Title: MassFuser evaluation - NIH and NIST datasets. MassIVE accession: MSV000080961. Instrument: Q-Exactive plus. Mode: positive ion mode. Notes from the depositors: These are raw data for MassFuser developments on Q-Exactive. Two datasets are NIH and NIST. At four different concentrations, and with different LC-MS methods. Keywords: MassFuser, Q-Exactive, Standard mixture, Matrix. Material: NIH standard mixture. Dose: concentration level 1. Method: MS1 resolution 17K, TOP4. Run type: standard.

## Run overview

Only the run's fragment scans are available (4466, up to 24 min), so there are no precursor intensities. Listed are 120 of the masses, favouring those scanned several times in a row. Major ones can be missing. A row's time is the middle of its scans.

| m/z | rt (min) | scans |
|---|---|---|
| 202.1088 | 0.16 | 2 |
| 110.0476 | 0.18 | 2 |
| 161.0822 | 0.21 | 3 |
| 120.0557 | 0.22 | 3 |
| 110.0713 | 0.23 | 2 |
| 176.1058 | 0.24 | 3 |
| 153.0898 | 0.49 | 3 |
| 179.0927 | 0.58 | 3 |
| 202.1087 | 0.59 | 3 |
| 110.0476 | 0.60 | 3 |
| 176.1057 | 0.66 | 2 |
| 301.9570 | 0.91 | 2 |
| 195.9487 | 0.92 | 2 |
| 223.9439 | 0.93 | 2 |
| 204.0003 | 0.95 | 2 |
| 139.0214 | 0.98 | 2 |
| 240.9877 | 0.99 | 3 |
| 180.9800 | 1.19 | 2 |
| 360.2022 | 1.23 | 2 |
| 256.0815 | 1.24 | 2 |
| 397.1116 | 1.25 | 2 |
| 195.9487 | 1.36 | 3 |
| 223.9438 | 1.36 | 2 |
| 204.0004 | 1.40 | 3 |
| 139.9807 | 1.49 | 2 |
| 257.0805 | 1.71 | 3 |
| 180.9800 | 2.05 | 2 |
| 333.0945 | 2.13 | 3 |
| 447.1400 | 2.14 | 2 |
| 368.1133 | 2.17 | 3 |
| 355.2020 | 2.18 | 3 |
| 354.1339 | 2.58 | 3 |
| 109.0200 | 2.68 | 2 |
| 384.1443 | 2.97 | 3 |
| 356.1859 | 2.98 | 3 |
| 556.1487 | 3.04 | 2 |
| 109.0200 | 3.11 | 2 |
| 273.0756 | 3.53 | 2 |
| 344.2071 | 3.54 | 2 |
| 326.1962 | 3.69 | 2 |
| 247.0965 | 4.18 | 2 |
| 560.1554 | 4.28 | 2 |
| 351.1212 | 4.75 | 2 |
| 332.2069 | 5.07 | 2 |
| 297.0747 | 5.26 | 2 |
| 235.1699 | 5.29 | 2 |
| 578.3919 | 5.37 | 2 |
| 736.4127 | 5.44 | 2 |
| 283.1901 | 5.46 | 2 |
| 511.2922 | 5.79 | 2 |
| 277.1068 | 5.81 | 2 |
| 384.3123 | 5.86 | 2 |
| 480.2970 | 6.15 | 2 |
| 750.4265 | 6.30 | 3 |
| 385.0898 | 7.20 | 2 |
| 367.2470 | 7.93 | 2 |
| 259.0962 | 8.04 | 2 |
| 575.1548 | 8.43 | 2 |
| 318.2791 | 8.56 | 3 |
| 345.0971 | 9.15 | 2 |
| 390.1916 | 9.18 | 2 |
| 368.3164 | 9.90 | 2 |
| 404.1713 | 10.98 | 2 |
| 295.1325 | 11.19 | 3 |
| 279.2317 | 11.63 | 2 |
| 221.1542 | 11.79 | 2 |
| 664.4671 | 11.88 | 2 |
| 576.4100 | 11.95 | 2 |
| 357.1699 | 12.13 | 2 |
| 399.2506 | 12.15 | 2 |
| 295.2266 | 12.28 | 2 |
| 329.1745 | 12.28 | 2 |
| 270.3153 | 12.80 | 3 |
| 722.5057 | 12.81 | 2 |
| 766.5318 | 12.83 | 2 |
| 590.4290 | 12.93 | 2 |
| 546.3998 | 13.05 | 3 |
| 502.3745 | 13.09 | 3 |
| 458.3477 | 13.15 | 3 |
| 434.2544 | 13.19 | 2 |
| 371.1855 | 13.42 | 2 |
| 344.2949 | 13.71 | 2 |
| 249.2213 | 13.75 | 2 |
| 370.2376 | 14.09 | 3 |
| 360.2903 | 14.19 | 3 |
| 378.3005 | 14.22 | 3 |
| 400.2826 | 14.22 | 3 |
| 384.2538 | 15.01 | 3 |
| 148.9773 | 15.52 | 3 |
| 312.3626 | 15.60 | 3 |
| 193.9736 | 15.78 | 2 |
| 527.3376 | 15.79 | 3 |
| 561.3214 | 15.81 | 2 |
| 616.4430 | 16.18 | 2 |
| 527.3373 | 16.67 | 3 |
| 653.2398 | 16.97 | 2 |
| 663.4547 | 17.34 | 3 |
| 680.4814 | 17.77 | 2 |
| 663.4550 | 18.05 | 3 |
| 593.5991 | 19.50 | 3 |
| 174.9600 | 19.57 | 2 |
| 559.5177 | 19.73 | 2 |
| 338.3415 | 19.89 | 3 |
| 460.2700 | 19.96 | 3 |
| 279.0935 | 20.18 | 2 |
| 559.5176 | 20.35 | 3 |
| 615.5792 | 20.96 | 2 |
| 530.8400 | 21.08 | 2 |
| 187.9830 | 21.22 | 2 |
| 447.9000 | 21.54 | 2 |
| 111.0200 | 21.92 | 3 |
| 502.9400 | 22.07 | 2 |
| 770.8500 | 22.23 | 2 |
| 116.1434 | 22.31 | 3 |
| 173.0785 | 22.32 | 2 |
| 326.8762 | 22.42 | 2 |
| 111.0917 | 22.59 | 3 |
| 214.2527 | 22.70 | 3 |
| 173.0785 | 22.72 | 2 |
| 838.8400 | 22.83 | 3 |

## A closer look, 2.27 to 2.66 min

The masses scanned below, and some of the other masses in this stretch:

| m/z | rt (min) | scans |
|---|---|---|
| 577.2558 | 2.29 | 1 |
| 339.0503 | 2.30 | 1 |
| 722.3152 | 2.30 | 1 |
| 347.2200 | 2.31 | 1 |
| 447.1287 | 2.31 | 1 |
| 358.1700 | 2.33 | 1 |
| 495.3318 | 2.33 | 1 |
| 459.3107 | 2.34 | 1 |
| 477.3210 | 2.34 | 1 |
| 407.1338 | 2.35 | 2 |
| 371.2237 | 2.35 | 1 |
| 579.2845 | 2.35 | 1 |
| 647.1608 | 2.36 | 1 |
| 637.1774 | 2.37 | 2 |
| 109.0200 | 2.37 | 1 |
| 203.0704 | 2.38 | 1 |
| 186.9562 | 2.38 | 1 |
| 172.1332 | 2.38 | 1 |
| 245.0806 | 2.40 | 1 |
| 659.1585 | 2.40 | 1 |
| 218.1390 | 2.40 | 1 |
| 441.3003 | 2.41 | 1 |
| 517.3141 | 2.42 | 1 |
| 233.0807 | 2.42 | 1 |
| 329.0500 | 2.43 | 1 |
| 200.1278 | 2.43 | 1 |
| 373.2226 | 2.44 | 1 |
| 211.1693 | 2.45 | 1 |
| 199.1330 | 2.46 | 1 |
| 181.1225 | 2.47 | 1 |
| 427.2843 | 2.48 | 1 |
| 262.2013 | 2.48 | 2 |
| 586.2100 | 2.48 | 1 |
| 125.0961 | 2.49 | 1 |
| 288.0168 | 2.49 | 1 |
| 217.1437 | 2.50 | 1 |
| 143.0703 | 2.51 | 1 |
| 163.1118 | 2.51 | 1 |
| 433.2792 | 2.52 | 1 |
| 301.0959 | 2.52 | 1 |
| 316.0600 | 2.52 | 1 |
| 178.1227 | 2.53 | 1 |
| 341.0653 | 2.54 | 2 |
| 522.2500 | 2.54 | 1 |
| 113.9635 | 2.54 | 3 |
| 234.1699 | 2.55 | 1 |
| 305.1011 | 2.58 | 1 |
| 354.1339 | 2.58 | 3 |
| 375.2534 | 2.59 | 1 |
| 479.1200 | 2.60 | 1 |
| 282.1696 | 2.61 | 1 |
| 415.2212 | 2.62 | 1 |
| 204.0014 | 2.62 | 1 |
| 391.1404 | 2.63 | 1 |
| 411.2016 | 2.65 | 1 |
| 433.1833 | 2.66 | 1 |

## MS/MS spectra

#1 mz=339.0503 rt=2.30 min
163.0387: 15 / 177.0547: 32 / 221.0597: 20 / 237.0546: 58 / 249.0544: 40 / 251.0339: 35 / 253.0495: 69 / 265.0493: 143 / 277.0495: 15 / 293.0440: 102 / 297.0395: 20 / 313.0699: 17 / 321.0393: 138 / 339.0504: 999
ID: C18H11O7+; most likely C18H10O7 as [M+H]+. No structure assigned. (p = 0.91).
Assigned peaks: 221.0597 C15H9O2+; 237.0546 C15H9O3+; 249.0544 C16H9O3+; 253.0495 C15H9O4+; 265.0493 C16H9O4+; 277.0495 C17H9O4+; 293.0440 C17H9O5+; 297.0395 C16H9O6+; 339.0504 precursor

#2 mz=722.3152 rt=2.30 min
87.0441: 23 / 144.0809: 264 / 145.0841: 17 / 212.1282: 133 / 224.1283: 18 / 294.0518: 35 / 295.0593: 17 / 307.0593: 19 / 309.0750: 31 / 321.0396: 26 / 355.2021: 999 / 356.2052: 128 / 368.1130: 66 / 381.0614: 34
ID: Fragments with one fitting formula: 144.0809 C10H10N+. Formula candidates: C37H49NNaO12+, score 0.17.

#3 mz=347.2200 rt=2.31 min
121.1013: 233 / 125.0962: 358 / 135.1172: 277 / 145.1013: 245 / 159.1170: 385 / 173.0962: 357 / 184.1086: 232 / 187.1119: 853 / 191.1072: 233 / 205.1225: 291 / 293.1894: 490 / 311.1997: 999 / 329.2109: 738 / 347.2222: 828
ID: Ion formula C21H31O4+; adduct and structure open. (p = 1.00).
Assigned peaks: 121.1013 C9H13+; 125.0962 C8H13O+; 135.1172 C10H15+; 145.1013 C11H13+; 159.1170 C12H15+; 173.0962 C12H13O+; 187.1119 C13H15O+; 191.1072 C12H15O2+; 205.1225 C13H17O2+; 293.1894 C21H25O+; 311.1997 C21H27O2+; 329.2109 C21H29O3+; 347.2222 precursor

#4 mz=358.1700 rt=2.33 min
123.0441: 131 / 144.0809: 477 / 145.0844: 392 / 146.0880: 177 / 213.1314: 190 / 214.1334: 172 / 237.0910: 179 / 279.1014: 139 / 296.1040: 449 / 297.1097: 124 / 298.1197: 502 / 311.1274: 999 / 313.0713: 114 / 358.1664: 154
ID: Fragments with one fitting formula: 144.0809 C10H10N+, 123.0441 C7H7O2+.

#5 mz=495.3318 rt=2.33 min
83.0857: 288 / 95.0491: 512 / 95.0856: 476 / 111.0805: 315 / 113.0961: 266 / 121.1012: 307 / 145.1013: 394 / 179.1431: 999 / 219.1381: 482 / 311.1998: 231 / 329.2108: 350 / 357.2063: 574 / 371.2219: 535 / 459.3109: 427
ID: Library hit: OC12CCC(C(C)(O)C(O)CC(C)C(C)(C)O)C1(C)CCC1=C2CC(=O)C2CC(O)C(O)CC12C; C28H46O7; [M+H]+. No standard was run, so an isomer is possible.
Assigned peaks: 83.0857 C6H11+; 95.0491 C6H7O+; 95.0856 C7H11+; 111.0805 C7H11O+; 113.0961 C7H13O+; 121.1012 C9H13+; 145.1013 C11H13+; 179.1431 C12H19O+; 219.1381 C14H19O2+; 459.3109 C28H43O5+

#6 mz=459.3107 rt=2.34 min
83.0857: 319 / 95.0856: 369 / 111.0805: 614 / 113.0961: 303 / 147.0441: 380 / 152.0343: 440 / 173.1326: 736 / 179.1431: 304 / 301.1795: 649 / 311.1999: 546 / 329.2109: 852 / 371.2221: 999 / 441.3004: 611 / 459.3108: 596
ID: Comes out with scan 5, and the two masses fit one molecule, C28H46O7, as [M+H]+ there and [M+H-2H2O]+ here. That would make the ion C28H43O5+.
Assigned peaks: 83.0857 C6H11+; 95.0856 C7H11+; 111.0805 C7H11O+; 113.0961 C7H13O+; 147.0441 C9H7O2+; 173.1326 C13H17+; 179.1431 C12H19O+; 301.1795 C19H25O3+; 311.1999 C21H27O2+; 329.2109 C21H29O3+; 371.2221 C23H31O4+; 441.3004 C28H41O4+; 459.3108 precursor

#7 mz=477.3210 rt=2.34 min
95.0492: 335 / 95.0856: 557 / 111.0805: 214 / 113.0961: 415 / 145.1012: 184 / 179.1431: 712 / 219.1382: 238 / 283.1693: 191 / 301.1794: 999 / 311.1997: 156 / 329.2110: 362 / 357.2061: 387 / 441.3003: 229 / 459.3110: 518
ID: Comes out with scan 5, and the two masses fit one molecule, C28H46O7, as [M+H]+ there and [M+H-H2O]+ here. The ion is then C28H45O6+.
Assigned peaks: 95.0492 C6H7O+; 95.0856 C7H11+; 111.0805 C7H11O+; 113.0961 C7H13O+; 145.1012 C11H13+; 179.1431 C12H19O+; 219.1382 C14H19O2+; 301.1794 C19H25O3+; 329.2110 C21H29O3+; 441.3003 C28H41O4+; 459.3110 C28H43O5+

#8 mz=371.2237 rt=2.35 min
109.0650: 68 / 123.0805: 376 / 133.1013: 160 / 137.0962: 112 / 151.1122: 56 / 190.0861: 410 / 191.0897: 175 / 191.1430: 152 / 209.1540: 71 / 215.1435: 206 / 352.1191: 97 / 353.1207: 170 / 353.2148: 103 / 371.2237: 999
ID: Best ion formula, uncertain: C23H31O4+. (p = 0.72).
Assigned peaks: 109.0650 C7H9O+; 123.0805 C8H11O+; 133.1013 C10H13+; 137.0962 C9H13O+; 151.1122 C10H15O+; 191.1430 C13H19O+; 209.1540 C13H21O2+; 215.1435 C15H19O+; 371.2237 precursor

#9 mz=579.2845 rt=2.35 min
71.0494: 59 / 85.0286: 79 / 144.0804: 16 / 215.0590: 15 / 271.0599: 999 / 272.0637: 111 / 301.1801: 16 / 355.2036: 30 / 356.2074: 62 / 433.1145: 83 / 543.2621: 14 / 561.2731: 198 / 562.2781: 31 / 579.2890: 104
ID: Losses from the precursor: H2O to 561.2731. Fragments with one fitting formula: 85.0286 C4H5O2+, 71.0494 C4H7O+. Formula candidates: C28H43N4O7S+, score 0.22.

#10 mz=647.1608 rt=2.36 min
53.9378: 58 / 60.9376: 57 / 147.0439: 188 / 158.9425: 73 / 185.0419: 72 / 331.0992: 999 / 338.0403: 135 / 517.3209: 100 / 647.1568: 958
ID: [M+Na]+ of C28H32O16; probably isorhamnetin-3-O-rutinoside, COc1cc(-c2oc3cc(O)cc(O)c3c(=O)c2OC2OC(COC3OC(C)C(O)C(O)C3O)C(O)C(O)C2O)ccc1O or a near isomer. (p = 0.84).
Assigned peaks: 147.0439 C9H7O2+; 185.0419 C6H10NaO5+; 331.0992 C12H20NaO9+; 338.0403 C16H11NaO7+•; 647.1568 precursor

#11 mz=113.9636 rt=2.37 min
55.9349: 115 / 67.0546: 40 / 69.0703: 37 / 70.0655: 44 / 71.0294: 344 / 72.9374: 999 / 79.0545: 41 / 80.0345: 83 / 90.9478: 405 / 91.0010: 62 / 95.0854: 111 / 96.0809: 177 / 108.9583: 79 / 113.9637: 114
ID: Probably not a sample metabolite as such: iron adduct ion, FeC2H4NO+. (p = 0.97)

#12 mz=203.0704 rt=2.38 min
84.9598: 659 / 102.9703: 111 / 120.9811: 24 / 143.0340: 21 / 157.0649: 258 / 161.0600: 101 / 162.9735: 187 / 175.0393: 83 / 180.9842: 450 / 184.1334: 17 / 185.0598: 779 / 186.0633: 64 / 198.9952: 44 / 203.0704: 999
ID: C12H11O3+; most likely C12H10O3 as [M+H]+. No structure assigned.

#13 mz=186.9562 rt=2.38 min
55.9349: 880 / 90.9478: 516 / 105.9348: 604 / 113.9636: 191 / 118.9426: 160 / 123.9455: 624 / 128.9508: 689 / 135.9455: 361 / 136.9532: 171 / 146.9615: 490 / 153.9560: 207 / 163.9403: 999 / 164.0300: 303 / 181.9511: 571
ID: Likely inorganic or metal-containing ion. (p = 0.80)

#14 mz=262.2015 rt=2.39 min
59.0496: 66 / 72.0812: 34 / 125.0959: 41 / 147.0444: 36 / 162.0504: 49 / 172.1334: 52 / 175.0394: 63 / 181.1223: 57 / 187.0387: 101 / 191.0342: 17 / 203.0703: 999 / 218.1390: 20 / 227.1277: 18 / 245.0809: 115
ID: Ion formula C13H28NO4+; adduct and structure open. This scan alone may not settle the call. Some main peaks are unassigned, so the spectrum may be mixed.

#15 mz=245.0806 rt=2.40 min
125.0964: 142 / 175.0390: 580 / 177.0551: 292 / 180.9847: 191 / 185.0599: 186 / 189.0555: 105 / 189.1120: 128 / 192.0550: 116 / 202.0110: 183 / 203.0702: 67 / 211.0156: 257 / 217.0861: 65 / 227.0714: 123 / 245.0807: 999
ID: Ion formula C14H13O4+; adduct and structure open. (p = 0.99).
Ranked candidates: Khellactone, CC1(C)Oc2ccc3ccc(=O)oc3c2C(O)C1O as [M+H-H2O]+ (0.28); CC1(C)Oc2ccc3ccc(=O)oc3c2CC1=O as [M+H]+ (0.11); 7-methoxy-3,4-dihydro-2H-xanthene-1,9-dione, COc1ccc2oc3c(c(=O)c2c1)C(=O)CCC3 as [M+H]+ (0.07); something else (0.54)
Assigned peaks: 175.0390 C10H7O3+; 177.0551 C10H9O3+; 185.0599 C12H9O2+; 189.0555 C11H9O3+; 203.0702 C12H11O3+; 217.0861 C13H13O3+; 227.0714 C14H11O3+; 245.0807 precursor

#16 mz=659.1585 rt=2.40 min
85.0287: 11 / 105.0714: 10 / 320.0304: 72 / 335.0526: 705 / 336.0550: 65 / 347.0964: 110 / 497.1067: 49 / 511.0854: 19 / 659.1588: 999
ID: C29H32NaO16+; most likely C29H32O16 as [M+Na]+. No structure assigned. (p = 0.99).
Assigned peaks: 335.0526 C17H12NaO6+; 497.1067 C23H22NaO11+; 659.1588 precursor

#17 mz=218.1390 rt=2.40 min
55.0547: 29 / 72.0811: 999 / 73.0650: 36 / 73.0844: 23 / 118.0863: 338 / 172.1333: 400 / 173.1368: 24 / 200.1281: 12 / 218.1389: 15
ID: Ion formula C10H20NO4+; adduct and structure open. (p = 1.00).
Assigned peaks: 72.0811 C4H10N+; 118.0863 C5H12NO2+; 172.1333 C9H18NO2+; 218.1389 precursor

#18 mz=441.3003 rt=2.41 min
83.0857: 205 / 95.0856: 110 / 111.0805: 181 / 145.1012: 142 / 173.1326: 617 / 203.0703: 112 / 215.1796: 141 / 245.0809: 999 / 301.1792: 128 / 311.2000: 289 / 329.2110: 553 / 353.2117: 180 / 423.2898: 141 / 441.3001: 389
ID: Best ion formula, uncertain: C28H41O4+. (p = 0.87).
Assigned peaks: 83.0857 C6H11+; 95.0856 C7H11+; 111.0805 C7H11O+; 145.1012 C11H13+; 173.1326 C13H17+; 203.0703 C12H11O3+; 215.1796 C16H23+; 245.0809 C14H13O4+; 301.1792 C19H25O3+; 311.2000 C21H27O2+; 329.2110 C21H29O3+; 353.2117 C23H29O3+; 423.2898 C28H39O3+; 441.3001 precursor

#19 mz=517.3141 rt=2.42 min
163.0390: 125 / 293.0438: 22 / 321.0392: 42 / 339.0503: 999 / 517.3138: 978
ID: Comes out with scan 5, and the two masses fit one molecule, C28H46O7, as [M+H]+ there and [M+Na]+ here. That would make the ion C28H46NaO7+.

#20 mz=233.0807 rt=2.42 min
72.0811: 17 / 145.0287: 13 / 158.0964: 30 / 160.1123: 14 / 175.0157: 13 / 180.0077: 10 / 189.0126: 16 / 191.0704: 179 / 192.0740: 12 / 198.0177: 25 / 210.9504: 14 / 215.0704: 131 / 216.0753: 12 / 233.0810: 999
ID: Best ion formula, uncertain: C13H13O4+. This ion alone may not settle the call. (p = 0.78).
Assigned peaks: 145.0287 C9H5O2+; 191.0704 C11H11O3+; 215.0704 C13H11O3+; 233.0810 precursor

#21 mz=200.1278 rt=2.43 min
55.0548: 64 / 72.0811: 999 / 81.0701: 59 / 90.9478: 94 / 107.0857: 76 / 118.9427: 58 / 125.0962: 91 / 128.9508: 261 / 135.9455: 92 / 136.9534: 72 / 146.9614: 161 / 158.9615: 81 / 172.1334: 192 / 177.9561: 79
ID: Ion formula C10H18NO3+; adduct and structure open. (p = 0.99).
Assigned peaks: 55.0548 C4H7+; 72.0811 C4H10N+; 81.0701 C6H9+; 107.0857 C8H11+; 125.0962 C8H13O+; 172.1334 C9H18NO2+

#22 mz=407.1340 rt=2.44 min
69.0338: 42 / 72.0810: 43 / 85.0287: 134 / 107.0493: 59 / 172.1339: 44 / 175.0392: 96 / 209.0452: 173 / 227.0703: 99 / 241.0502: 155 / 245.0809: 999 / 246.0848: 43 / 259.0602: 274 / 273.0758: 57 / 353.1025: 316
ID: C20H23O9+; most likely C20H22O9 as [M+H]+. No structure assigned. (p = 0.78).
Ranked candidates: Praeroside II, CC1(C)Oc2ccc3ccc(=O)oc3c2C(O)C1OC1OC(CO)C(O)C(O)C1O as [M+H-H2O]+ (0.11); E-Astringin, OCC1OC(Oc2cc(O)cc(C=Cc3ccc(O)c(O)c3)c2)C(O)C(O)C1O as [M+H]+ (0.04); Oxyresveratrol 3'-O-b-glucoside, OCC1OC(Oc2cc(O)cc(C=Cc3ccc(O)cc3O)c2)C(O)C(O)C1O as [M+H]+ (0.03); something else (0.82)
Assigned peaks: 69.0338 C4H5O+; 85.0287 C4H5O2+; 107.0493 C7H7O+; 175.0392 C10H7O3+; 209.0452 C10H9O5+; 227.0703 C14H11O3+; 241.0502 C14H9O4+; 245.0809 C14H13O4+; 259.0602 C14H11O5+; 273.0758 C15H13O5+; 353.1025 C20H17O6+

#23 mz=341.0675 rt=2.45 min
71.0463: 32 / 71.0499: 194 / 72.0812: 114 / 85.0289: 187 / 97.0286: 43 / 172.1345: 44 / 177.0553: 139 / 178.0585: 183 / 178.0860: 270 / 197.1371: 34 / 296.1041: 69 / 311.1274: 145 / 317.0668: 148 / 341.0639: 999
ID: Fragments with one fitting formula: 97.0286 C5H5O2+, 85.0289 C4H5O2+, 72.0812 C4H10N+, 71.0499 C4H7O+.

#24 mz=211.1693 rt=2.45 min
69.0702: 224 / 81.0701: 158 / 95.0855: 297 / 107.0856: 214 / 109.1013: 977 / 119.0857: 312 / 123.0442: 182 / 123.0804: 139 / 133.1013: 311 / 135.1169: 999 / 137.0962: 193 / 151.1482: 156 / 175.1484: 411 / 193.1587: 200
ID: Losses from the precursor: H2O to 193.1587, 2 H2O to 175.1484, C2H4O2 to 151.1482. Fragments with one fitting formula: 151.1482 C11H19+, 137.0962 C9H13O+, 135.1169 C10H15+, 123.0804 C8H11O+, 109.1013 C8H13+, 107.0856 C8H11+, 95.0855 C7H11+, 81.0701 C6H9+, 69.0702 C5H9+.

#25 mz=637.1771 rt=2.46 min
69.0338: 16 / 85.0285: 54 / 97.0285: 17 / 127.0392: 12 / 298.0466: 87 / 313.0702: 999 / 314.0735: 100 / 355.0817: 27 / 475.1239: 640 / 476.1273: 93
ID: Appears at about the same time as scan 16, and together they fit one molecule, C29H32O16, as [M+Na]+ there and [M+H]+ here. Germanasim E, C29H32O16, [M+H]+, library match (level 2). SMILES COc1c2c(cc3occ(-c4ccc(OC5OC(COC6OC(CO)C(O)C(O)C6O)C(O)C(O)C5O)cc4)c(=O)c13)OCO2 Isomers are not excluded.
Assigned peaks: 313.0702 C17H13O6+; 355.0817 C19H15O7+; 475.1239 C23H23O11+

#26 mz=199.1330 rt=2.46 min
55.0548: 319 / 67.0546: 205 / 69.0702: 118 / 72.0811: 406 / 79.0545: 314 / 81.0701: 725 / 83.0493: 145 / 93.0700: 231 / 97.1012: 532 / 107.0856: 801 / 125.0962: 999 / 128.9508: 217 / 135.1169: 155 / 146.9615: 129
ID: Ion formula C11H19O3+; adduct and structure open. (p = 1.00).
Assigned peaks: 55.0548 C4H7+; 67.0546 C5H7+; 69.0702 C5H9+; 79.0545 C6H7+; 81.0701 C6H9+; 83.0493 C5H7O+; 93.0700 C7H9+; 97.1012 C7H13+; 107.0856 C8H11+; 125.0962 C8H13O+; 135.1169 C10H15+

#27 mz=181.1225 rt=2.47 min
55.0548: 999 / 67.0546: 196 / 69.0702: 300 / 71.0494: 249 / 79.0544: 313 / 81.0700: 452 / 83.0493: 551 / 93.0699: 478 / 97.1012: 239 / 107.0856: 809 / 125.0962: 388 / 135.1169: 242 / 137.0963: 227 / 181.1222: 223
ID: Ion formula C11H17O2+; adduct and structure open. (p = 1.00).
Assigned peaks: 55.0548 C4H7+; 67.0546 C5H7+; 69.0702 C5H9+; 71.0494 C4H7O+; 79.0544 C6H7+; 81.0700 C6H9+; 83.0493 C5H7O+; 93.0699 C7H9+; 97.1012 C7H13+; 107.0856 C8H11+; 125.0962 C8H13O+; 135.1169 C10H15+; 137.0963 C9H13O+; 181.1222 precursor

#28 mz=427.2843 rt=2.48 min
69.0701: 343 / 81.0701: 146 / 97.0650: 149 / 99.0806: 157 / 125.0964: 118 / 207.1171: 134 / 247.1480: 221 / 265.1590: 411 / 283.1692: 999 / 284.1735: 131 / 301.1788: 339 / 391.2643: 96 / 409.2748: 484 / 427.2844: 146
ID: Ion formula C27H39O4+; adduct and structure open. (p = 0.96).
Assigned peaks: 69.0701 C5H9+; 81.0701 C6H9+; 97.0650 C6H9O+; 99.0806 C6H11O+; 125.0964 C8H13O+; 207.1171 C16H15+; 265.1590 C19H21O+; 283.1692 C19H23O2+; 301.1788 C19H25O3+; 391.2643 C27H35O2+; 409.2748 C27H37O3+; 427.2844 precursor

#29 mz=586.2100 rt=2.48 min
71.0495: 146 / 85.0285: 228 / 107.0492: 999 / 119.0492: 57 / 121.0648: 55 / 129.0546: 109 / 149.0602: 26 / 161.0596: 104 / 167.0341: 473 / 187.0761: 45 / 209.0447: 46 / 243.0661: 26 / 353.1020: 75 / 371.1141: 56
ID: C26H36NO14+; most likely C26H32O14 as [M+NH4]+. No structure assigned. (p = 0.99).
Assigned peaks: 71.0495 C4H7O+; 85.0285 C4H5O2+; 107.0492 C7H7O+; 119.0492 C8H7O+; 121.0648 C8H9O+; 129.0546 C6H9O3+; 161.0596 C10H9O2+; 167.0341 C8H7O4+; 187.0761 C12H11O2+; 209.0447 C10H9O5+

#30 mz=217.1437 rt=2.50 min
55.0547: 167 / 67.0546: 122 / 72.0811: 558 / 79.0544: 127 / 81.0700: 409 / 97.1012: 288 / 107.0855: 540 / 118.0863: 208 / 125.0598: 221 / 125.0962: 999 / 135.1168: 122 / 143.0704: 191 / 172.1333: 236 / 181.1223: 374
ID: Ion formula C11H21O4+; adduct and structure open. (p = 1.00).
Assigned peaks: 55.0547 C4H7+; 67.0546 C5H7+; 79.0544 C6H7+; 81.0700 C6H9+; 97.1012 C7H13+; 107.0855 C8H11+; 125.0962 C8H13O+; 135.1168 C10H15+; 143.0704 C7H11O3+; 181.1223 C11H17O2+

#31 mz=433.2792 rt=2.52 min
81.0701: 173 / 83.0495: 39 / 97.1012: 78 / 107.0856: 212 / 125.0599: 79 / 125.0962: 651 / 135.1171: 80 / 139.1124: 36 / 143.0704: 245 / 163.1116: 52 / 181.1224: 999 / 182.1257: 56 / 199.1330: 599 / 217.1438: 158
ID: Ion formula C22H41O8+; adduct and structure open. (p = 1.00).
Assigned peaks: 81.0701 C6H9+; 97.1012 C7H13+; 107.0856 C8H11+; 125.0599 C7H9O2+; 125.0962 C8H13O+; 135.1171 C10H15+; 143.0704 C7H11O3+; 163.1116 C11H15O+; 181.1224 C11H17O2+; 199.1330 C11H19O3+; 217.1438 C11H21O4+

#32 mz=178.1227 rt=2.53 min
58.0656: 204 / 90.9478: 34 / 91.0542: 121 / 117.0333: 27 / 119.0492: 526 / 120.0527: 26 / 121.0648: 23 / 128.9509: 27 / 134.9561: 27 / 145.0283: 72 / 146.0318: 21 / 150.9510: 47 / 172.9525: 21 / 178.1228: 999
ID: Ion formula C11H16NO+; adduct and structure open. This scan alone may not settle the call. (p = 0.98).
Ranked candidates for C11H16NO [M]+: (2-formylphenyl)methyl-trimethylazanium, C[N+](C)(C)Cc1ccccc1C=O (0.21); trimethyl(phenacyl)azanium, C[N+](C)(C)CC(=O)c1ccccc1 (0.12); (3-formylphenyl)methyl-trimethylazanium, C[N+](C)(C)Cc1cccc(C=O)c1 (0.09); (4-formylphenyl)methyl-trimethylazanium, C[N+](C)(C)Cc1ccc(C=O)cc1 (0.05); something else (0.53)
Assigned peaks: 58.0656 C3H8N+; 91.0542 C7H7+; 119.0492 C8H7O+; 121.0648 C8H9O+; 178.1228 precursor

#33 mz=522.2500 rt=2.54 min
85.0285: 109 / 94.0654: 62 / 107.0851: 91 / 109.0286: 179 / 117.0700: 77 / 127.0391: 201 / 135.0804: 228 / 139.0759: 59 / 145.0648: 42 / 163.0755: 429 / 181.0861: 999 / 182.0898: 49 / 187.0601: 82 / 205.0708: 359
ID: Formula candidates: C30H36NO7+, score 0.50. The first would be C30H35NO7 as [M+H]+. Assuming C30H36NO7+: peaks explained: 205.0708 C8H13O6+, 187.0601 C8H11O5+, 181.0861 C10H13O3+, 163.0755 C10H11O2+, 145.0648 C10H9O+, 139.0759 C8H11O2+, 135.0804 C9H11O+, 127.0391 C6H7O3+, 117.0700 C9H9+, 109.0286 C6H5O2+, 107.0851 C8H11+, 94.0654 C6H8N+, 85.0285 C4H5O2+.

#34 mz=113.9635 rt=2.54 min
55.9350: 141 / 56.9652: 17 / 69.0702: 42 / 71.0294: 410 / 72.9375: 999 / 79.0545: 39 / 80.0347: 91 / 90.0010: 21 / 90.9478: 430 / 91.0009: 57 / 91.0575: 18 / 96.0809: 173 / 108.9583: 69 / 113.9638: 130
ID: Probably not a sample metabolite as such: iron adduct ion, FeC2H4NO+. (p = 0.97)

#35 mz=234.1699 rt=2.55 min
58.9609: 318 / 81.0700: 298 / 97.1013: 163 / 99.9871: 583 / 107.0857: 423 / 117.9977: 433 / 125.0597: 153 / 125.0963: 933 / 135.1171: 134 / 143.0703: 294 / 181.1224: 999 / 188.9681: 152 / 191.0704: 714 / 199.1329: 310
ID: [M+NH4]+ of C11H20O4; a weak lead is CCC(O)CC1CCC(C(C)C(=O)O)O1 or something close to it. (p = 0.54).
Ranked candidates for C11H20O4 [M+NH4]+: CCC(O)CC1CCC(C(C)C(=O)O)O1 (0.38); 4-hydroxy-6-[(2R)-2-hydroxybutyl]-3,5-dimethyloxan-2-one, CCC(O)CC1OC(=O)C(C)C(O)C1C (0.12); 4-hydroxy-7-[(2R)-2-hydroxybutyl]-3-methyloxepan-2-one, CCC(O)CC1CCC(O)C(C)C(=O)O1 (0.04); something else (0.46)
Assigned peaks: 81.0700 C6H9+; 97.1013 C7H13+; 107.0857 C8H11+; 125.0597 C7H9O2+; 125.0963 C8H13O+; 135.1171 C10H15+; 181.1224 C11H17O2+; 199.1329 C11H19O3+

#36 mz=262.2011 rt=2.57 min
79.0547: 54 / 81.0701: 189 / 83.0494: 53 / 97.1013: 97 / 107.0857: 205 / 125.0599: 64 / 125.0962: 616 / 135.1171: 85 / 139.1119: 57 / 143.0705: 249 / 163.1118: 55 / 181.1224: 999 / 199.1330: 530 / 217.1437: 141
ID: C13H28NO4+; most likely C13H24O4 as [M+NH4]+. No structure assigned. (p = 0.98).
Ranked candidates for C13H24O4 [M+NH4]+: ethyl homononactate, CCOC(=O)C(C)C1CCC(CC(O)CC)O1 (0.45); something else (0.55)
Assigned peaks: 79.0547 C6H7+; 81.0701 C6H9+; 83.0494 C5H7O+; 97.1013 C7H13+; 107.0857 C8H11+; 125.0599 C7H9O2+; 125.0962 C8H13O+; 135.1171 C10H15+; 139.1119 C9H15O+; 143.0705 C7H11O3+; 163.1118 C11H15O+; 181.1224 C11H17O2+; 199.1330 C11H19O3+; 217.1437 C11H21O4+

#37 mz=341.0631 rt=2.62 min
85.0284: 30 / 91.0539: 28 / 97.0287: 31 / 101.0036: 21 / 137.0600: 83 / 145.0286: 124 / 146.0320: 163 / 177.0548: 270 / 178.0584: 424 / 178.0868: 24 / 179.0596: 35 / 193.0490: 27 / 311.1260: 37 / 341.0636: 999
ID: Best ion formula, uncertain: C16H14NaO7+.

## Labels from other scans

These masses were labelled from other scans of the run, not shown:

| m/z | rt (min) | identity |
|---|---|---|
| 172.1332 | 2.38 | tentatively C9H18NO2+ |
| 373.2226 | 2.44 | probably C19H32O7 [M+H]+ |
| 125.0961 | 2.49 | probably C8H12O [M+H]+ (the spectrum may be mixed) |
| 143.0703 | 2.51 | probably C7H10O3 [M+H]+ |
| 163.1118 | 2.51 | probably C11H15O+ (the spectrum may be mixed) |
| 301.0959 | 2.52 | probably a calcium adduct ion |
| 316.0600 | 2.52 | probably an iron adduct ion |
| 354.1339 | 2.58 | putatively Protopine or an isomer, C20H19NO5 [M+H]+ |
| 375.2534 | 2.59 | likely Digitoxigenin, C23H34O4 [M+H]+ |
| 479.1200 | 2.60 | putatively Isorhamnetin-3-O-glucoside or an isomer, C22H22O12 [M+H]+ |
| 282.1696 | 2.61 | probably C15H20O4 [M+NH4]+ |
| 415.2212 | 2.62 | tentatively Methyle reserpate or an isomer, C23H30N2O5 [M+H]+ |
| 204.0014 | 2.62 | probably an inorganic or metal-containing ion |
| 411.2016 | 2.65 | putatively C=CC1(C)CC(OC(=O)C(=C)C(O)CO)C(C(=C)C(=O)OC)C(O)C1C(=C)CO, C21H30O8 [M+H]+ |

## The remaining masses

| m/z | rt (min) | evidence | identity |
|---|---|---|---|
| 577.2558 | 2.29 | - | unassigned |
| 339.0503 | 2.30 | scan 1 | probably C18H10O7 [M+H]+ |
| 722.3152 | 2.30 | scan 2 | unassigned |
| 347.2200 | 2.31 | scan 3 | C21H31O4+ |
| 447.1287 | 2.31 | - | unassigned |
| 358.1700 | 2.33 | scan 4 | unassigned |
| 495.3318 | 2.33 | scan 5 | putatively CC(CC(O)C(C)(O)C1CCC2(O)C3=C(CCC12C)C1(C)CC(O)C(O)CC1C(=O)C3)C(C)(C)O, C28H46O7 [M+H]+ |
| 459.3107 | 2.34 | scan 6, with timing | probably [M+H-2H2O]+ of the molecule that gives 495.3318 (C28H46O7) |
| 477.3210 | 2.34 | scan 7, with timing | probably [M+H-H2O]+ of the molecule that gives 495.3318 (C28H46O7) |
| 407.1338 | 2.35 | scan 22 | probably C20H22O9 [M+H]+ |
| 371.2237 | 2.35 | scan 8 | tentatively C23H31O4+ |
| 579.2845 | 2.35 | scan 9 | unassigned |
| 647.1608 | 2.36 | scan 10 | likely isorhamnetin-3-O-rutinoside or an isomer, C28H32O16 [M+Na]+ |
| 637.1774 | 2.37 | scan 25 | putatively Germanasim E or an isomer, C29H32O16 [M+H]+ |
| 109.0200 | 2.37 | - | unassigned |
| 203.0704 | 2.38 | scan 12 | probably C12H10O3 [M+H]+ |
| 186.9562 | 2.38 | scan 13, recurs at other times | probably an inorganic or metal-containing ion (perhaps background, or a peak's tail) |
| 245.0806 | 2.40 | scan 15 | C14H13O4+ |
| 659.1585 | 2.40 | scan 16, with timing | probably [M+Na]+ of the molecule that gives 637.1774 (putatively Germanasim E or an isomer) |
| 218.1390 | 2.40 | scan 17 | C10H20NO4+ |
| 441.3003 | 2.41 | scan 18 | tentatively C28H41O4+ |
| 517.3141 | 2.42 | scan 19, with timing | probably [M+Na]+ of the molecule that gives 495.3318 (C28H46O7) |
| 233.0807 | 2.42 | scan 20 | tentatively C13H13O4+ |
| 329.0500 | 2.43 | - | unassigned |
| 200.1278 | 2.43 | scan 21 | C10H18NO3+ |
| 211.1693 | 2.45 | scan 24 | unassigned |
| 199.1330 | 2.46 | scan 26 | C11H19O3+ |
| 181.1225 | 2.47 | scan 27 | C11H17O2+ |
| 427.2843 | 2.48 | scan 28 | C27H39O4+ |
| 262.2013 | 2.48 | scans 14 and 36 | probably C13H24O4 [M+NH4]+ |
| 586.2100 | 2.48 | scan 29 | probably C26H32O14 [M+NH4]+ |
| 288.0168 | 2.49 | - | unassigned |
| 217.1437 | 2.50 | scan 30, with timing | probably [M+H]+ of the molecule that gives 234.1699 (tentatively CCC(O)CC1CCC(C(C)C(=O)O)O1 or an isomer) |
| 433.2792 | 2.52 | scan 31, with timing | probably [2M+H]+ of the molecule that gives 234.1699 (tentatively CCC(O)CC1CCC(C(C)C(=O)O)O1 or an isomer) |
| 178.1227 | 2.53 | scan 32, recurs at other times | probably C11H16NO+ (perhaps background, or a peak's tail) |
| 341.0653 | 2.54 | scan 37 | tentatively C16H14NaO7+ |
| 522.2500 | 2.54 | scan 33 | unassigned |
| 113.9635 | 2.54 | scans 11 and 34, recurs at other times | probably an iron adduct ion (perhaps background, or a peak's tail) |
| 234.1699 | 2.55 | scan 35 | tentatively CCC(O)CC1CCC(C(C)C(=O)O)O1 or an isomer, C11H20O4 [M+NH4]+ |
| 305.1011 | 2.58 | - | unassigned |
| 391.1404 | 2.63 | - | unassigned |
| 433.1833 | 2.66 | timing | probably [M+Na]+ of the molecule that gives 411.2016 (C21H30O8) |

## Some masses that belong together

- At 2.33 min, 4 masses probably come from one molecule, putatively CC(CC(O)C(C)(O)C1CCC2(O)C3=C(CCC12C)C1(C)CC(O)C(O)CC1C(=O)C3)C(C)(C)O (C28H46O7): 495.3318 [M+H]+, 517.3141 [M+Na]+, 477.3210 [M+H-H2O]+ and 459.3107 [M+H-2H2O]+.
- At 2.37 min, 2 masses probably come from one molecule, putatively Germanasim E or an isomer (C29H32O16): 637.1774 [M+H]+ and 659.1585 [M+Na]+.
- At 2.55 min, 3 masses probably come from one molecule, tentatively CCC(O)CC1CCC(C(C)C(=O)O)O1 or an isomer (C11H20O4): 234.1699 [M+NH4]+, 217.1437 [M+H]+ and 433.2792 [2M+H]+.
- At 2.65 min, 2 masses probably come from one molecule, putatively C=CC1(C)CC(OC(=O)C(=C)C(O)CO)C(C(=C)C(=O)OC)C(O)C1C(=C)CO (C21H30O8): 411.2016 [M+H]+ and 433.1833 [M+Na]+.